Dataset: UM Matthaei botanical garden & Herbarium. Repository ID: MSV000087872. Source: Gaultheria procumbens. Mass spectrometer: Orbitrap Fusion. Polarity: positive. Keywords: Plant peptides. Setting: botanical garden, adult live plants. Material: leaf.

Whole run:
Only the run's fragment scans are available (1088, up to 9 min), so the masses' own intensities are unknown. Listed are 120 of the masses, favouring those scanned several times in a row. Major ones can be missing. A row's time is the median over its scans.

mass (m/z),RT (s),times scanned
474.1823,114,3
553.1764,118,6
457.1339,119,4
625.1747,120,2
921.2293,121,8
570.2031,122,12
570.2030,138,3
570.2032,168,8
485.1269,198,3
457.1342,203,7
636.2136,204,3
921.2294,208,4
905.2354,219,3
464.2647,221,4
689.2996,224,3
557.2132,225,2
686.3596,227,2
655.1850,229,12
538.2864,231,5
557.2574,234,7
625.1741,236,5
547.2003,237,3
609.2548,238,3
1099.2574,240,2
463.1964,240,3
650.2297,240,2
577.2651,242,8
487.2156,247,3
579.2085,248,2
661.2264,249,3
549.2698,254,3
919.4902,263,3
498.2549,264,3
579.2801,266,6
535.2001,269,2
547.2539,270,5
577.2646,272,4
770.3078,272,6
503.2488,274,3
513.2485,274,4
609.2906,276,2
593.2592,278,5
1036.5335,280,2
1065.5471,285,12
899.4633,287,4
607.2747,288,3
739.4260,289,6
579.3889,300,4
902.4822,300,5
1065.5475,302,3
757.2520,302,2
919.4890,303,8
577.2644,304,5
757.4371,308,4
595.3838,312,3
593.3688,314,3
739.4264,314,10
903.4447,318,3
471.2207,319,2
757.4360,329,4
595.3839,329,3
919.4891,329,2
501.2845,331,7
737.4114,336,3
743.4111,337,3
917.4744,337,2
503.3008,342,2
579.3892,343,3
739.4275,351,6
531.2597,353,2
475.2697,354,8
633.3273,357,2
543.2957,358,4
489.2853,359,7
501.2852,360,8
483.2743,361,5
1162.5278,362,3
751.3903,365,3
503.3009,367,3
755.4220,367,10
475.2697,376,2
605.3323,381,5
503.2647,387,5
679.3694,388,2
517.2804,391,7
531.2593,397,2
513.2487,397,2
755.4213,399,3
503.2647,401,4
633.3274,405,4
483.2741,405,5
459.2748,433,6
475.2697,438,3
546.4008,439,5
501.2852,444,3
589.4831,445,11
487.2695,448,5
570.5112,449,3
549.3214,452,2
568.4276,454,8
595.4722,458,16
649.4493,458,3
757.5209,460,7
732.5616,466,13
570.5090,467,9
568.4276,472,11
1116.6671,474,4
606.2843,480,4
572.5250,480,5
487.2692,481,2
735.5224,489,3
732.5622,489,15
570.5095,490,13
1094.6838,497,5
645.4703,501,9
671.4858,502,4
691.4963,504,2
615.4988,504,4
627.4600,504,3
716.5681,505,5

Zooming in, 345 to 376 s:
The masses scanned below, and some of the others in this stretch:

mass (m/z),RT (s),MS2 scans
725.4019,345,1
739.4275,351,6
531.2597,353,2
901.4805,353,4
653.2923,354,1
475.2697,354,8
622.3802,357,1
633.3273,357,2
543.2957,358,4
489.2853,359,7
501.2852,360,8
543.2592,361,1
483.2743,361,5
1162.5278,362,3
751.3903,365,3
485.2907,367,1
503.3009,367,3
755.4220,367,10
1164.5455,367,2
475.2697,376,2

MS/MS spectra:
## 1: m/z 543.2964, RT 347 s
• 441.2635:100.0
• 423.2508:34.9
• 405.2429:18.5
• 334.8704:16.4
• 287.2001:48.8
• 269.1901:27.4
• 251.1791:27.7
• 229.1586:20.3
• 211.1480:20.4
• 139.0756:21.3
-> The ion is C31H43O8+. Confidence 0.95.
Annotated peaks:
  139.0756 C8H11O2+
  211.1480 C16H19+
  229.1586 C16H21O+
  251.1791 C19H23+
  269.1901 C19H25O+
  287.2001 C19H27O2+
  405.2429 C27H33O3+
  441.2635 C27H37O5+

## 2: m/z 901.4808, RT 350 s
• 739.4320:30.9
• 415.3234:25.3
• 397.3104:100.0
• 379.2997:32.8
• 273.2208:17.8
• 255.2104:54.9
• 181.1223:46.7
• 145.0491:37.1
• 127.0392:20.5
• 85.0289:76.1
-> The ion is C45H73O18+. Confidence 1.00. Class: Steroids and steroid derivatives.
Annotated peaks:
  85.0289 C4H5O2+
  127.0392 C6H7O3+
  145.0491 C6H9O4+
  181.1223 C11H17O2+
  255.2104 C19H27+
  273.2208 C19H29O+
  379.2997 C27H39O+
  397.3104 C27H41O2+

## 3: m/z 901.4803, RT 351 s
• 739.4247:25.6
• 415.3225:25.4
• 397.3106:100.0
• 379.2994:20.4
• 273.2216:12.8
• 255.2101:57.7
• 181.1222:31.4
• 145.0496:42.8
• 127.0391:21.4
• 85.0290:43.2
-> The ion is C45H73O18+. Confidence 1.00.
Annotated peaks:
  85.0290 C4H5O2+
  127.0391 C6H7O3+
  145.0496 C6H9O4+
  181.1222 C11H17O2+
  255.2101 C19H27+
  273.2216 C19H29O+
  379.2994 C27H39O+
  397.3106 C27H41O2+
  415.3225 C27H43O3+
  739.4247 C39H63O13+

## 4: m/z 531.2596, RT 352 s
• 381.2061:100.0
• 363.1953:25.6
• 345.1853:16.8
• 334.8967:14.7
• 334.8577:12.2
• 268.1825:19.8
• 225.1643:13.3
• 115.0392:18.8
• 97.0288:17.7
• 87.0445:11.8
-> The ion is C29H39O9+. Confidence 0.94. Class: Steroids and steroid derivatives.
Annotated peaks:
  87.0445 C4H7O2+
  97.0288 C5H5O2+
  115.0392 C5H7O3+
  225.1643 C17H21+
  268.1825 C19H24O+•
  363.1953 C24H27O3+
  381.2061 C24H29O4+

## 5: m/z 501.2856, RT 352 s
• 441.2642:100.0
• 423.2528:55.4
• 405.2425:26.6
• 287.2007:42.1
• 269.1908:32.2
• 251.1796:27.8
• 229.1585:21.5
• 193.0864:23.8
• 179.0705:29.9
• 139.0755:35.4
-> The ion is C29H41O7+. Confidence 0.99.
Annotated peaks:
  139.0755 C8H11O2+
  179.0705 C10H11O3+
  193.0864 C11H13O3+
  229.1585 C16H21O+
  251.1796 C19H23+
  269.1908 C19H25O+
  287.2007 C19H27O2+
  405.2425 C27H33O3+
  423.2528 C27H35O4+ (loss of C2H6O3)
  441.2642 C27H37O5+ (loss of C2H4O2)

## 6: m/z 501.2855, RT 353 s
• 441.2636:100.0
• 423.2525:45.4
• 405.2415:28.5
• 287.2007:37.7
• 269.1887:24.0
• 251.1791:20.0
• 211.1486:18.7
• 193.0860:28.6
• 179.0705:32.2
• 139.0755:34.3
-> The ion is C29H41O7+. Confidence 0.99.
Annotated peaks:
  139.0755 C8H11O2+
  179.0705 C10H11O3+
  193.0860 C11H13O3+
  211.1486 C16H19+
  251.1791 C19H23+
  287.2007 C19H27O2+
  405.2415 C27H33O3+
  423.2525 C27H35O4+ (loss of C2H6O3)
  441.2636 C27H37O5+ (loss of C2H4O2)

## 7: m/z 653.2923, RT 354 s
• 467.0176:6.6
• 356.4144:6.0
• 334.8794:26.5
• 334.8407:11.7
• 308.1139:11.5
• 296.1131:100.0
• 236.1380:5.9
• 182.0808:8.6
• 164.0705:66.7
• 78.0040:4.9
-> Best ion formula, uncertain: C31H50KO12+. This ion alone may not settle the call. Much of the strong signal is not assigned to this ion.

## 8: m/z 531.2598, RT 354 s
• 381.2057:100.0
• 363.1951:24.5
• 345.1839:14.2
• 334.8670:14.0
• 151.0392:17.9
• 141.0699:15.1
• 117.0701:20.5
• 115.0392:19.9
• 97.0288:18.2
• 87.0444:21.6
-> The ion is C29H39O9+. Confidence 0.94. Class: Steroids and steroid derivatives.
Annotated peaks:
  87.0444 C4H7O2+
  97.0288 C5H5O2+
  115.0392 C5H7O3+
  117.0701 C9H9+
  141.0699 C11H9+
  151.0392 C8H7O3+
  363.1951 C24H27O3+
  381.2057 C24H29O4+

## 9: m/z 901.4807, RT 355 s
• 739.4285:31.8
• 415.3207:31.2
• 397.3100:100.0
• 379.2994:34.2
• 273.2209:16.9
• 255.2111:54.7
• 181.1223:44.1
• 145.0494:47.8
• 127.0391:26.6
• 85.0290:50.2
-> The ion is C45H73O18+. Confidence 1.00. Class: Steroids and steroid derivatives.
Annotated peaks:
  85.0290 C4H5O2+
  127.0391 C6H7O3+
  145.0494 C6H9O4+
  181.1223 C11H17O2+
  255.2111 C19H27+
  273.2209 C19H29O+
  379.2994 C27H39O+
  397.3100 C27H41O2+
  415.3207 C27H43O3+
  739.4285 C39H63O13+

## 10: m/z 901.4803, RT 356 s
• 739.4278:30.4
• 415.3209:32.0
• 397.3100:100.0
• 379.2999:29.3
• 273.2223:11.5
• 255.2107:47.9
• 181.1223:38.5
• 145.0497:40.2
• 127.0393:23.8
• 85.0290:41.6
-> The ion is C45H73O18+. Confidence 1.00. Class: Steroids and steroid derivatives.
Annotated peaks:
  85.0290 C4H5O2+
  127.0393 C6H7O3+
  145.0497 C6H9O4+
  181.1223 C11H17O2+
  255.2107 C19H27+
  273.2223 C19H29O+
  379.2999 C27H39O+
  397.3100 C27H41O2+
  415.3209 C27H43O3+
  739.4278 C39H63O13+

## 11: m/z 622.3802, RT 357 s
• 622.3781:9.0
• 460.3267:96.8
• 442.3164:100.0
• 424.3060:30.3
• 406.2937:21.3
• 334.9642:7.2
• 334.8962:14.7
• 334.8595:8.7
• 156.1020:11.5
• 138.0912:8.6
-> Likely formula C30H55NO12 ([M+H]+, ion C30H56NO12+). Confidence 0.73.
Annotated peaks:
  138.0912 C8H12NO+
  156.1020 C8H14NO2+
  424.3060 C24H42NO5+
  442.3164 C24H44NO6+
  460.3267 C24H46NO7+
  622.3781 precursor

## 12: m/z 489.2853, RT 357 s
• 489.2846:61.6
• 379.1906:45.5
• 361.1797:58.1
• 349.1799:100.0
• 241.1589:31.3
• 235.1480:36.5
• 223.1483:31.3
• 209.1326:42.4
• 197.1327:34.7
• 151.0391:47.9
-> Best ion formula, uncertain: C28H41O7+. This ion alone may not settle the call. Confidence 0.53.
Annotated peaks:
  151.0391 C8H7O3+
  197.1327 C15H17+
  209.1326 C16H17+
  223.1483 C17H19+
  235.1480 C18H19+
  241.1589 C17H21O+
  489.2846 precursor

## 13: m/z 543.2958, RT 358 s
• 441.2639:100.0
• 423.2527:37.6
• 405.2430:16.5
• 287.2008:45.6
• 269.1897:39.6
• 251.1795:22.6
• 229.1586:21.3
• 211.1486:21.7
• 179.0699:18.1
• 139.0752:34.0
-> The ion is C31H43O8+. Confidence 0.95.
Annotated peaks:
  139.0752 C8H11O2+
  179.0699 C10H11O3+
  211.1486 C16H19+
  229.1586 C16H21O+
  251.1795 C19H23+
  269.1897 C19H25O+
  287.2008 C19H27O2+
  405.2430 C27H33O3+
  423.2527 C27H35O4+
  441.2639 C27H37O5+

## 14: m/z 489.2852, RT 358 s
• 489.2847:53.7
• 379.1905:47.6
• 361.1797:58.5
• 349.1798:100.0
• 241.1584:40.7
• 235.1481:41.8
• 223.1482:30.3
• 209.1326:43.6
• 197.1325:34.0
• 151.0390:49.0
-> Best ion formula, uncertain: C28H41O7+. This ion alone may not settle the call. Confidence 0.58.
Annotated peaks:
  151.0390 C8H7O3+
  197.1325 C15H17+
  209.1326 C16H17+
  223.1482 C17H19+
  235.1481 C18H19+
  241.1584 C17H21O+
  489.2847 precursor

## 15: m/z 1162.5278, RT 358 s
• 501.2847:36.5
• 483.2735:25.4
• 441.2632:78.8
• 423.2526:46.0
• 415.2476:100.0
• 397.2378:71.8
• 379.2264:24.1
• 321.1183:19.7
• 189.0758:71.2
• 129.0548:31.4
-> By mass alone: 129.0548 C6H9O3+. No confident formula. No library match.

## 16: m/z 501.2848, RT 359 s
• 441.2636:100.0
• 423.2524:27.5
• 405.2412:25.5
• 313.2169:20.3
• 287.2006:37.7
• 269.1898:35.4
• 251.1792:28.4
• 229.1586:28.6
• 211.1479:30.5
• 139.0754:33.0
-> The ion is C29H41O7+. Confidence 0.99.
Annotated peaks:
  139.0754 C8H11O2+
  211.1479 C16H19+
  229.1586 C16H21O+
  251.1792 C19H23+
  269.1898 C19H25O+
  287.2006 C19H27O2+
  313.2169 C21H29O2+
  405.2412 C27H33O3+
  423.2524 C27H35O4+ (loss of C2H6O3)
  441.2636 C27H37O5+ (loss of C2H4O2)

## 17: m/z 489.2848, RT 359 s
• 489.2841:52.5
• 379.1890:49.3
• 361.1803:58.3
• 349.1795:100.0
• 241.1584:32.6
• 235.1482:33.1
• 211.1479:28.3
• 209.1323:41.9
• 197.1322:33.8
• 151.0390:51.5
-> No confident formula. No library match.

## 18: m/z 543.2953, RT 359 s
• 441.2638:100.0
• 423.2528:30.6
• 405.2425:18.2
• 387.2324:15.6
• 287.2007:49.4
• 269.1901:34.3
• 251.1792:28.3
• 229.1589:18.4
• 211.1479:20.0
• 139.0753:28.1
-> The ion is C31H43O8+. Confidence 0.95.
Annotated peaks:
  139.0753 C8H11O2+
  211.1479 C16H19+
  229.1589 C16H21O+
  251.1792 C19H23+
  269.1901 C19H25O+
  287.2007 C19H27O2+
  405.2425 C27H33O3+
  423.2528 C27H35O4+
  441.2638 C27H37O5+

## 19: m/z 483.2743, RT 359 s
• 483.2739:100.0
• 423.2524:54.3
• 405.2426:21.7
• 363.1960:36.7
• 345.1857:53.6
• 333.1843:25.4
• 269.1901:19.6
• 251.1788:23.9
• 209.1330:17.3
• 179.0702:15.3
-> Best ion formula, uncertain: C29H39O6+. A better scan would help confirm this. Confidence 0.77.
Annotated peaks:
  179.0702 C10H11O3+
  209.1330 C16H17+
  251.1788 C19H23+
  269.1901 C19H25O+
  333.1843 C23H25O2+
  363.1960 C24H27O3+
  405.2426 C27H33O3+ (loss of C2H6O3)
  423.2524 C27H35O4+ (loss of C2H4O2)
  483.2739 precursor

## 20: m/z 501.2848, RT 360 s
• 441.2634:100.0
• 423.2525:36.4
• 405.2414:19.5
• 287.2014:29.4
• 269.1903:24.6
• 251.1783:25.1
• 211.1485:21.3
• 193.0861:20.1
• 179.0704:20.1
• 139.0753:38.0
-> The ion is C29H41O7+. Confidence 0.99.
Annotated peaks:
  139.0753 C8H11O2+
  179.0704 C10H11O3+
  193.0861 C11H13O3+
  211.1485 C16H19+
  269.1903 C19H25O+
  287.2014 C19H27O2+
  405.2414 C27H33O3+
  423.2525 C27H35O4+ (loss of C2H6O3)
  441.2634 C27H37O5+ (loss of C2H4O2)

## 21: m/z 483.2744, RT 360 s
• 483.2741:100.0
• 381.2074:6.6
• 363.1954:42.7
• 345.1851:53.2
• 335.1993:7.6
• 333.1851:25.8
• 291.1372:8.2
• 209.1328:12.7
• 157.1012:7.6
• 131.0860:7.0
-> Best ion formula, uncertain: C29H39O6+. Confidence 0.78.
Annotated peaks:
  131.0860 C10H11+
  157.1012 C12H13+
  209.1328 C16H17+
  291.1372 C20H19O2+
  333.1851 C23H25O2+
  335.1993 C23H27O2+
  363.1954 C24H27O3+
  381.2074 C24H29O4+
  483.2741 precursor

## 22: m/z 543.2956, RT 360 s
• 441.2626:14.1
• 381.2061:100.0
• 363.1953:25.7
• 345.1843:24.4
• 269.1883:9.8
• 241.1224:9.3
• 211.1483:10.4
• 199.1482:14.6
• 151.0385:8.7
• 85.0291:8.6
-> The ion is C31H43O8+. Confidence 0.95.
Annotated peaks:
  85.0291 C4H5O2+
  151.0385 C8H7O3+
  199.1482 C15H19+
  211.1483 C16H19+
  241.1224 C16H17O2+
  363.1953 C24H27O3+
  381.2061 C24H29O4+
  441.2626 C27H37O5+

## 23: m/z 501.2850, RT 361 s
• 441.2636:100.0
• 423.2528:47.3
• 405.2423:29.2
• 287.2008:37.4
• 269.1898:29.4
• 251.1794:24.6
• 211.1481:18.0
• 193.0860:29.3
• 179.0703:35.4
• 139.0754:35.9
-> The ion is C29H41O7+. Confidence 0.99.
Annotated peaks:
  139.0754 C8H11O2+
  179.0703 C10H11O3+
  193.0860 C11H13O3+
  211.1481 C16H19+
  251.1794 C19H23+
  269.1898 C19H25O+
  287.2008 C19H27O2+
  405.2423 C27H33O3+
  423.2528 C27H35O4+ (loss of C2H6O3)
  441.2636 C27H37O5+ (loss of C2H4O2)

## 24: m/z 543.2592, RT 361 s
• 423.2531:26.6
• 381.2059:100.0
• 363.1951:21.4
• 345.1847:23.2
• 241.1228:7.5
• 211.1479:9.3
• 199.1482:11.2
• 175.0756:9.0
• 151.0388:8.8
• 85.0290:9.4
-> The ion is C30H39O9+. Confidence 0.97.
Annotated peaks:
  85.0290 C4H5O2+
  151.0388 C8H7O3+
  175.0756 C11H11O2+
  199.1482 C15H19+
  211.1479 C16H19+
  241.1228 C16H17O2+
  345.1847 C24H25O2+
  363.1951 C24H27O3+
  381.2059 C24H29O4+
  423.2531 C27H35O4+

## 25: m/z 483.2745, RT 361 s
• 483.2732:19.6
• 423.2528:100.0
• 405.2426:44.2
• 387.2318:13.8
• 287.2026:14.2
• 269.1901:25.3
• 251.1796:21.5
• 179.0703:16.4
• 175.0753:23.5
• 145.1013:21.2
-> The ion is C29H39O6+. Confidence 0.94.
Annotated peaks:
  145.1013 C11H13+
  175.0753 C11H11O2+
  179.0703 C10H11O3+
  251.1796 C19H23+
  269.1901 C19H25O+
  387.2318 C27H31O2+
  405.2426 C27H33O3+ (loss of C2H6O3)
  423.2528 C27H35O4+ (loss of C2H4O2)
  483.2732 precursor

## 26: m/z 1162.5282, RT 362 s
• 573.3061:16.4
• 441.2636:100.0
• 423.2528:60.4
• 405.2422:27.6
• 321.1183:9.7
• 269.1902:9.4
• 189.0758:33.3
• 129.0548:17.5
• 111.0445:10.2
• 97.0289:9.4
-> By mass alone: 129.0548 C6H9O3+, 111.0445 C6H7O2+, 97.0289 C5H5O2+. No confident formula. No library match.

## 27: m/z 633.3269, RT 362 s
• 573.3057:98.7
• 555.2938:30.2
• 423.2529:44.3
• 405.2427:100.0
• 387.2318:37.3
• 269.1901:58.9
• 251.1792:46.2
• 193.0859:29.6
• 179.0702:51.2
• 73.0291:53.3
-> Likely formula C34H48O11 ([M+H]+, ion C34H49O11+). Confidence 0.81.
Annotated peaks:
  73.0291 C3H5O2+
  179.0702 C10H11O3+
  193.0859 C11H13O3+
  251.1792 C19H23+
  269.1901 C19H25O+
  405.2427 C27H33O3+
  423.2529 C27H35O4+
  555.2938 C32H43O8+ (loss of C2H6O3)
  573.3057 C32H45O9+ (loss of C2H4O2)

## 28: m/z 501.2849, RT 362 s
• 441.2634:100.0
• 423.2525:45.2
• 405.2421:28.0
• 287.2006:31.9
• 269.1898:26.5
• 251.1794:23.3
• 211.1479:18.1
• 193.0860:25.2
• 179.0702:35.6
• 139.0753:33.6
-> The ion is C29H41O7+. Confidence 0.99.
Annotated peaks:
  139.0753 C8H11O2+
  179.0702 C10H11O3+
  193.0860 C11H13O3+
  211.1479 C16H19+
  251.1794 C19H23+
  269.1898 C19H25O+
  287.2006 C19H27O2+
  405.2421 C27H33O3+
  423.2525 C27H35O4+ (loss of C2H6O3)
  441.2634 C27H37O5+ (loss of C2H4O2)

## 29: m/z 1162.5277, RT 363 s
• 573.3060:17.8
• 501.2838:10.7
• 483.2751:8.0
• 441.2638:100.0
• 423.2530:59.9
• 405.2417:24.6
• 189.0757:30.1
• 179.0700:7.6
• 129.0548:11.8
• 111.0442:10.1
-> By mass alone: 129.0548 C6H9O3+, 111.0442 C6H7O2+. No confident formula. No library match.

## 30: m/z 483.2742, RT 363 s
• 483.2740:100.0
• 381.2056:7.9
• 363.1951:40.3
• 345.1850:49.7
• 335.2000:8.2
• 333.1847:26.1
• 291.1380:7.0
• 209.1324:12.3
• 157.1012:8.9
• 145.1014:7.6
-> Best ion formula, uncertain: C29H39O6+. Confidence 0.78.
Annotated peaks:
  145.1014 C11H13+
  157.1012 C12H13+
  209.1324 C16H17+
  291.1380 C20H19O2+
  333.1847 C23H25O2+
  335.2000 C23H27O2+
  363.1951 C24H27O3+
  381.2056 C24H29O4+
  483.2740 precursor

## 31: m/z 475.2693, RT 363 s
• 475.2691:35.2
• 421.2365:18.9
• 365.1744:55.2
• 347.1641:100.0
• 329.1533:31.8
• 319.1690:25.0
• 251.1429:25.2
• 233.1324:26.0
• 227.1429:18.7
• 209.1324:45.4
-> Best ion formula, uncertain: C27H39O7+.

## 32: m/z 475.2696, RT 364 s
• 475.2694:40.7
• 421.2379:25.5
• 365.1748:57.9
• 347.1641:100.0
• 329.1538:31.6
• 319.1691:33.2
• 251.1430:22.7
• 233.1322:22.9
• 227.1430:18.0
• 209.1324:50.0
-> Best ion formula, uncertain: C27H39O7+. Confidence 0.56.
Chance of each structure for C27H38O7 [M+H]+:
  10% CCCCOC(=O)C1CC2=CC(=O)CCC2(C)C23OC2CC2(C)C(CCC2(O)CCC(=O)O)C13
  90% none of these
Annotated peaks:
  209.1324 C16H17+
  227.1430 C16H19O+
  233.1322 C18H17+
  251.1430 C18H19O+
  421.2379 C27H33O4+ (loss of 3 H2O)
  475.2694 precursor

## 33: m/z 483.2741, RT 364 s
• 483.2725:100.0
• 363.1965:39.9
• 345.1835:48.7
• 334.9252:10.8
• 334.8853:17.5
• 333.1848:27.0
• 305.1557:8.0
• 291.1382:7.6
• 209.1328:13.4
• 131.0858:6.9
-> Best ion formula, uncertain: C29H39O6+. A better scan would help confirm this. Confidence 0.77.
Annotated peaks:
  131.0858 C10H11+
  209.1328 C16H17+
  291.1382 C20H19O2+
  333.1848 C23H25O2+
  363.1965 C24H27O3+
  483.2725 precursor

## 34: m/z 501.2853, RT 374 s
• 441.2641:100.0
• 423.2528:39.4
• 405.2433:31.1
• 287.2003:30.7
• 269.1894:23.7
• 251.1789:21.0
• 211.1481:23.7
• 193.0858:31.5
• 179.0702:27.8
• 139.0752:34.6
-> The ion is C29H41O7+. Confidence 0.99.
Annotated peaks:
  139.0752 C8H11O2+
  179.0702 C10H11O3+
  193.0858 C11H13O3+
  211.1481 C16H19+
  251.1789 C19H23+
  269.1894 C19H25O+
  287.2003 C19H27O2+
  405.2433 C27H33O3+
  423.2528 C27H35O4+ (loss of C2H6O3)
  441.2641 C27H37O5+ (loss of C2H4O2)

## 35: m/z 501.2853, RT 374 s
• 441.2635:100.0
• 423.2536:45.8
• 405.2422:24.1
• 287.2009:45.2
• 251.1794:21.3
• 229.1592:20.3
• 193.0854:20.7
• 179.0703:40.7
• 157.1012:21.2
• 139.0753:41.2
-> The ion is C29H41O7+. Confidence 0.99.
Annotated peaks:
  139.0753 C8H11O2+
  157.1012 C12H13+
  179.0703 C10H11O3+
  193.0854 C11H13O3+
  229.1592 C16H21O+
  251.1794 C19H23+
  287.2009 C19H27O2+
  405.2422 C27H33O3+
  423.2536 C27H35O4+ (loss of C2H6O3)
  441.2635 C27H37O5+ (loss of C2H4O2)

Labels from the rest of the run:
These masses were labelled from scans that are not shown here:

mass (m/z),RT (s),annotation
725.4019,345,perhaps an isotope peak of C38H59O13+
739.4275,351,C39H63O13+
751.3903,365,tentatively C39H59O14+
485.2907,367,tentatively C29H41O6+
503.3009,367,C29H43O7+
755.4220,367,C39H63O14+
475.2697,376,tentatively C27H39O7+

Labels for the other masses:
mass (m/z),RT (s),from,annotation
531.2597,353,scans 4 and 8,C29H39O9+
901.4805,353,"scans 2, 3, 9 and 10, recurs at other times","C45H73O18+ (perhaps background, or a peak's tail)"
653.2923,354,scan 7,tentatively C31H50KO12+ (the spectrum may be mixed)
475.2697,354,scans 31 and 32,tentatively C27H39O7+
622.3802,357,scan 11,probably C30H55NO12 [M+H]+
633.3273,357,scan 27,probably C34H48O11 [M+H]+
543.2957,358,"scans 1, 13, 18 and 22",C31H43O8+
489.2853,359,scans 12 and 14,tentatively C28H41O7+
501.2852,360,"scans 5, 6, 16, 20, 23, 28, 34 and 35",C29H41O7+
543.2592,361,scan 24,C30H39O9+
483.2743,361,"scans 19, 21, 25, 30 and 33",tentatively C29H39O6+
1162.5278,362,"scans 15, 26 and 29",unlabelled
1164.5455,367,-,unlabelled